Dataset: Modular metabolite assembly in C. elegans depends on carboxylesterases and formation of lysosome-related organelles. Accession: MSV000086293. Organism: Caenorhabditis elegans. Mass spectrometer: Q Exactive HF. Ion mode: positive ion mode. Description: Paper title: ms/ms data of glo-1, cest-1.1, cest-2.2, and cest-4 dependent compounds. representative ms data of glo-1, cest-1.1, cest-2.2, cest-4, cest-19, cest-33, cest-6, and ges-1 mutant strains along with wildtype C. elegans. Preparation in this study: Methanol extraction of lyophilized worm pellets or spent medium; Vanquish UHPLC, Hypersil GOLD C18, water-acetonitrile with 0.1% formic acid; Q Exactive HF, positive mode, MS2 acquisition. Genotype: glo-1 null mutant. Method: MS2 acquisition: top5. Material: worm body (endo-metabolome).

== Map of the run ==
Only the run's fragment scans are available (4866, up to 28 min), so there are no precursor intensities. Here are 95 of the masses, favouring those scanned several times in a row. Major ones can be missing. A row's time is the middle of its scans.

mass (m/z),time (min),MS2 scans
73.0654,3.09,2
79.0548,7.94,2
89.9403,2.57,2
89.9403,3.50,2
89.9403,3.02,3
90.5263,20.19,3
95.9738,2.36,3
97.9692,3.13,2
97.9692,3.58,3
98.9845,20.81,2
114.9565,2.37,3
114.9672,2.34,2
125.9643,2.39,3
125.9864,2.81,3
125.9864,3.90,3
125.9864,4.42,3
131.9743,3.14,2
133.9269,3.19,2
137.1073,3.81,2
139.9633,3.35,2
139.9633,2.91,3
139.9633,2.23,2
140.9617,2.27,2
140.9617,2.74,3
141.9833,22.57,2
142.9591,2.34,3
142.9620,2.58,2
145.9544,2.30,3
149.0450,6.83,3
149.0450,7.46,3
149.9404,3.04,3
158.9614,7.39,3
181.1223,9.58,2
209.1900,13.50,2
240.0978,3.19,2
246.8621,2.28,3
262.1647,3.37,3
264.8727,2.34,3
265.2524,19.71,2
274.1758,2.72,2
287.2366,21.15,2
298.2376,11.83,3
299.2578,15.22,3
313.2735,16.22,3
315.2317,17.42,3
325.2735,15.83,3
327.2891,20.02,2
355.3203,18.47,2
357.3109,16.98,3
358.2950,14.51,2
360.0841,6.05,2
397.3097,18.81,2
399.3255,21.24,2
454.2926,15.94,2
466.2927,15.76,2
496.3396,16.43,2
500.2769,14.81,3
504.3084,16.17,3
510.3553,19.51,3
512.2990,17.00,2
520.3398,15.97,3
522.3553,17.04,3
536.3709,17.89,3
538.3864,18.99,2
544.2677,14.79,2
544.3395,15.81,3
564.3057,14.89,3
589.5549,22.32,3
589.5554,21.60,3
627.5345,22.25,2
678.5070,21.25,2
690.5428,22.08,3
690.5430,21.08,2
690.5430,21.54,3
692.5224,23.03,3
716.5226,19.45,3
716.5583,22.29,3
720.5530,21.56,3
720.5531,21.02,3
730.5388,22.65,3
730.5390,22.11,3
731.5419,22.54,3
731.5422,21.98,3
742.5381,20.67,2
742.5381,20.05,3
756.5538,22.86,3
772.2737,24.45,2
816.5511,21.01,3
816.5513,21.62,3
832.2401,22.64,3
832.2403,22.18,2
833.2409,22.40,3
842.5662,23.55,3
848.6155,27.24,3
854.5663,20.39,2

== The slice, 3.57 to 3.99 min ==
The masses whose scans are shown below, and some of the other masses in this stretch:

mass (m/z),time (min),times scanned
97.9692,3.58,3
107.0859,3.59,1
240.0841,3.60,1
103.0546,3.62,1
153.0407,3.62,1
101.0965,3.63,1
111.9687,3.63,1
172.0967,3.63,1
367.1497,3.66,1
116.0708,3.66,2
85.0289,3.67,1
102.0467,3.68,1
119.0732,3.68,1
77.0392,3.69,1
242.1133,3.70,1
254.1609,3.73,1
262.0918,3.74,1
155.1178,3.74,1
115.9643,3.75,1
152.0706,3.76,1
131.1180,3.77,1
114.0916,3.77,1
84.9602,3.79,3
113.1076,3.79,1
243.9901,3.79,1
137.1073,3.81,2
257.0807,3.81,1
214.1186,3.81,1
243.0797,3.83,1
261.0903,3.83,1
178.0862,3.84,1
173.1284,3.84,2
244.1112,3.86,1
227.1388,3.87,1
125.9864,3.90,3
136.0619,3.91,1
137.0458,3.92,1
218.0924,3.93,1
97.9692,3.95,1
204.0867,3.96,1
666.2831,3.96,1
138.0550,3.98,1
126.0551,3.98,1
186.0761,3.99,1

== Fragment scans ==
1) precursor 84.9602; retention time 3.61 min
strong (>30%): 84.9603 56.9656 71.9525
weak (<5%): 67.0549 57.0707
Likely inorganic or metal-containing ion. A better scan would help confirm this.

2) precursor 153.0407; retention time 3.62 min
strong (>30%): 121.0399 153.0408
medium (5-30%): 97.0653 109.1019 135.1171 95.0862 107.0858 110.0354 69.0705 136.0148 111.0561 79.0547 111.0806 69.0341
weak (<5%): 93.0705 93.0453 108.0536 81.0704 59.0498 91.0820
Tentative composition C5H5N4O2+.

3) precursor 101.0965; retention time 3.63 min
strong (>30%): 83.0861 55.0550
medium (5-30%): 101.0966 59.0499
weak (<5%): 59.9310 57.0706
Likely formula C6H12O ([M+H]+, ion C6H13O+).
Peak assignments:
- 101.0966 C6H13O+ (precursor)
- 83.0861 C6H11+ loss of H2O
- 59.0499 C3H7O+ loss of C3H6
- 55.0550 C4H7+ loss of C2H6O

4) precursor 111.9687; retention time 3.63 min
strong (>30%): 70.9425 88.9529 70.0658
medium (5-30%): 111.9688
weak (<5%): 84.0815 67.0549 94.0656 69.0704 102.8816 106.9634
Likely inorganic or metal-containing ion.

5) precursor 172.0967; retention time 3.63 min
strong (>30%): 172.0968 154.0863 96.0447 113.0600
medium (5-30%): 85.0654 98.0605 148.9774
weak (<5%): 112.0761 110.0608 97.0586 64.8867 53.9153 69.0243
The ion is C8H14NO3+.
Peak assignments:
- 172.0968 C8H14NO3+ (precursor)
- 154.0863 C8H12NO2+ loss of H2O
- 113.0600 C6H9O2+ loss of C2H5NO
- 112.0761 C6H10NO+ loss of C2H4O2
- 110.0608 C6H8NO+ loss of C2H6O2
- 98.0605 C5H8NO+ loss of C3H6O2
- 96.0447 C5H6NO+ loss of C3H8O2
- 85.0654 C5H9O+ loss of C3H5NO2

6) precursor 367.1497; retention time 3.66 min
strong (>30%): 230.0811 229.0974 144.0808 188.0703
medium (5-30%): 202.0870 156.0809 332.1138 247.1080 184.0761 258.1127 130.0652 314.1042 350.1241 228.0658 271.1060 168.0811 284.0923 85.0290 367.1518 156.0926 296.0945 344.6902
The ion is C17H23N2O7+.
Peak assignments:
- 367.1518 C17H23N2O7+ (precursor)
- 350.1241 C17H20NO7+ loss of NH3
- 332.1138 C17H18NO6+ loss of H2O + NH3
- 314.1042 C17H16NO5+ loss of 2 H2O + NH3
- 284.0923 C16H14NO4+
- 258.1127 C15H16NO3+
- 247.1080 C13H15N2O3+
- 229.0974 C13H13N2O2+
- 202.0870 C12H12NO2+
- 184.0761 C12H10NO+
- 168.0811 C12H10N+
- 156.0809 C11H10N+
- 144.0808 C10H10N+
- 130.0652 C9H8N+
- 85.0290 C4H5O2+

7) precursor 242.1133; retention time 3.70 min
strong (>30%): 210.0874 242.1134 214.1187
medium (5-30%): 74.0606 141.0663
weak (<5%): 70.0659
The ion is C10H16N3O4+.
Peak assignments:
- 242.1134 C10H16N3O4+ (precursor)
- 214.1187 C9H16N3O3+ loss of CO
- 210.0874 C9H12N3O3+ loss of CH4O
- 141.0663 C6H9N2O2+
- 74.0606 C3H8NO+

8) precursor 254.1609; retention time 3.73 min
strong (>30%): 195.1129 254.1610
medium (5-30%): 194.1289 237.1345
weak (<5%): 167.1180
Likely formula C11H19N5O2 ([M+H]+, ion C11H20N5O2+).
Candidates for C11H19N5O2 [M+H]+, with the chance of each:
- Verpacamide A, NC(N)=NCCCC1NC(=O)C2CCCN2C1=O 0.43
- other 0.57
Peak assignments:
- 254.1610 C11H20N5O2+ (precursor)
- 195.1129 C10H15N2O2+ loss of CH5N3
- 194.1289 C10H16N3O+ loss of CH4N2O

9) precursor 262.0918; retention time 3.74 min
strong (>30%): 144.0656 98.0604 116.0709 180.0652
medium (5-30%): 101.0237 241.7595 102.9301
Likely 2-(3-carboxypropanoylamino)hexanedioic acid, O=C(O)CCCC(NC(=O)CCC(=O)O)C(=O)O (C10H15NO7, [M+H]+). Likely class: Carboxylic acids and derivatives.
Candidates for C10H15NO7 [M+H]+, with the chance of each:
- 2-(3-carboxypropanoylamino)hexanedioic acid, O=C(O)CCCC(NC(=O)CCC(=O)O)C(=O)O 0.73
- other 0.27
Peak assignments:
- 144.0656 C6H10NO3+
- 116.0709 C5H10NO2+
- 101.0237 C4H5O3+
- 98.0604 C5H8NO+

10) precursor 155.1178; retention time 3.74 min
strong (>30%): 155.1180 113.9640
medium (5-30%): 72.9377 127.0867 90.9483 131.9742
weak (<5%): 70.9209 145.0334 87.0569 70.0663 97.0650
Tentative composition C8H15N2O+. A better scan would help confirm this.

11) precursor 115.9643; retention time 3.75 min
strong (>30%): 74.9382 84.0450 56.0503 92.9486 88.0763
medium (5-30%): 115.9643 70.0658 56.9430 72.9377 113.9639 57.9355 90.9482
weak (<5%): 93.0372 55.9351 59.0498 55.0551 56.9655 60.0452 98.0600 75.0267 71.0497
Probably not a sample metabolite as such: nickel adduct ion, NiC2H4NO+. A better scan would help confirm this.

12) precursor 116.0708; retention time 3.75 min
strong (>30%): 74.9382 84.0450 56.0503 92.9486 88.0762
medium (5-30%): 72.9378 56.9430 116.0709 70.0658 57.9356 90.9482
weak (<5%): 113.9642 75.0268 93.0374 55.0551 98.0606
Likely formula C5H9NO2 ([M+H]+, ion C5H10NO2+).

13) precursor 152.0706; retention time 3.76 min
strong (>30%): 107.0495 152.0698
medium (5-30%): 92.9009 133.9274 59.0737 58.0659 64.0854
The ion is C8H10NO2+.
Peak assignments:
- 152.0698 C8H10NO2+ (precursor)
- 107.0495 C7H7O+ loss of CH3NO

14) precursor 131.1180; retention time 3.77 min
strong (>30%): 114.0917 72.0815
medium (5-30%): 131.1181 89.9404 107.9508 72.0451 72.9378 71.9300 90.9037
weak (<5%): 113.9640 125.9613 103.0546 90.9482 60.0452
The ion is C6H15N2O+. Likely class: Carboximidic acids and derivatives. Possibly formed in the source.
Peak assignments:
- 131.1181 C6H15N2O+ (precursor)
- 114.0917 C6H12NO+ loss of NH3
- 72.0815 C4H10N+ loss of C2H5NO
- 72.0451 C3H6NO+ loss of C3H9N

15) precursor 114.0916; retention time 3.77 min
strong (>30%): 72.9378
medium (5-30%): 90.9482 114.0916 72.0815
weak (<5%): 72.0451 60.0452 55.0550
Tentative composition C6H12NO+. Possibly formed in the source. Some main peaks are unassigned, so the spectrum may be mixed.

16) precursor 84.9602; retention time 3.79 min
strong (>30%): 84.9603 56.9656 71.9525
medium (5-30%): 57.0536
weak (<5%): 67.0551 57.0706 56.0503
Likely inorganic or metal-containing ion. A better scan would help confirm this.

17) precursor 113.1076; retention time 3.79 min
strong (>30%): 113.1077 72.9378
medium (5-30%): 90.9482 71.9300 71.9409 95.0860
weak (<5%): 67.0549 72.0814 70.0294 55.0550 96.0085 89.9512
Tentative composition C6H13N2+.

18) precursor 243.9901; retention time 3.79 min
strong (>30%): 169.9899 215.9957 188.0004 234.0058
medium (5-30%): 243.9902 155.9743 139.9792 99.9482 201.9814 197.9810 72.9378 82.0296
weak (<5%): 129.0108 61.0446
Neutral losses: CO to 215.9957, C2H2O3 to 169.9899. Fragments with one fitting formula: 82.0296 C4H4NO+.

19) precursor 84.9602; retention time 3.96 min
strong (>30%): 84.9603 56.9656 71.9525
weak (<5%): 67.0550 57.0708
Likely inorganic or metal-containing ion. A better scan would help confirm this.

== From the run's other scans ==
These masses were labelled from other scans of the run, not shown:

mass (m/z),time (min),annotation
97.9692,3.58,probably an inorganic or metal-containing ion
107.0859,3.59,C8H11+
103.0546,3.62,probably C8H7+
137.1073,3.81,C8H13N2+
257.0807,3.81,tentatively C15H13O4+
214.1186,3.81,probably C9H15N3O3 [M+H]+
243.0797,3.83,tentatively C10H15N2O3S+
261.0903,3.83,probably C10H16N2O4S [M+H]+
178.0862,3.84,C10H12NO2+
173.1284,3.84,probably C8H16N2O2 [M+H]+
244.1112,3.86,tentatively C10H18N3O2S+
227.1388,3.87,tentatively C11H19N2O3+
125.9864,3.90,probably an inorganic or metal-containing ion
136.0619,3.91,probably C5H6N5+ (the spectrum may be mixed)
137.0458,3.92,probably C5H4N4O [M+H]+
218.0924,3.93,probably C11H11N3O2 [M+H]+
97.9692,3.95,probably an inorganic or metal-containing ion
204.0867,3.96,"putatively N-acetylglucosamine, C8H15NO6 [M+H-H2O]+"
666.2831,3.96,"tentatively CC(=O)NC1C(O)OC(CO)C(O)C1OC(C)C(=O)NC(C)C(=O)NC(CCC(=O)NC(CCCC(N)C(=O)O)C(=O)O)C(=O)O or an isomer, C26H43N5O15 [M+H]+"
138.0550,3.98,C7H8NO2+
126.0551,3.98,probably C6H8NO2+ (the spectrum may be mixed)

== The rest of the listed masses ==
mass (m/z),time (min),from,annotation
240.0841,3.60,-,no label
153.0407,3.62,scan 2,tentatively C5H5N4O2+
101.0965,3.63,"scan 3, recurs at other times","probably C6H12O [M+H]+ (perhaps background, or a peak's tail)"
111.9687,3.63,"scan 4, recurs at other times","probably an inorganic or metal-containing ion (perhaps background, or a peak's tail)"
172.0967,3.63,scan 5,C8H14NO3+
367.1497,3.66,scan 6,C17H23N2O7+
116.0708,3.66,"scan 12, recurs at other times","probably C5H9NO2 [M+H]+ (perhaps background, or a peak's tail)"
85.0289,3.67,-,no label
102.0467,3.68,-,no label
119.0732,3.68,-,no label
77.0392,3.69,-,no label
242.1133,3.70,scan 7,C10H16N3O4+
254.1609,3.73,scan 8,probably C11H19N5O2 [M+H]+
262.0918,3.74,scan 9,"likely 2-(3-carboxypropanoylamino)hexanedioic acid, C10H15NO7 [M+H]+"
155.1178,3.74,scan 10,tentatively C8H15N2O+
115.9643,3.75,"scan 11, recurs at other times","probably a nickel adduct ion (perhaps background, or a peak's tail)"
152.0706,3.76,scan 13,C8H10NO2+
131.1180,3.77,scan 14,C6H15N2O+
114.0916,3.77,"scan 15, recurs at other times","tentatively C6H12NO+ (the spectrum may be mixed) (perhaps background, or a peak's tail)"
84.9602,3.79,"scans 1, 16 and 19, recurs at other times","probably an inorganic or metal-containing ion (perhaps background, or a peak's tail)"
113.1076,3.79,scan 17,tentatively C6H13N2+
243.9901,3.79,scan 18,no label
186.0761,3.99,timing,probably [M+H-2H2O]+ of the molecule that gives 204.0867 (putatively N-acetylglucosamine)

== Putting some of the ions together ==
- At 3.96 min, 2 masses probably come from one molecule, putatively N-acetylglucosamine (C8H15NO6): 204.0867 [M+H-H2O]+ and 186.0761 [M+H-2H2O]+.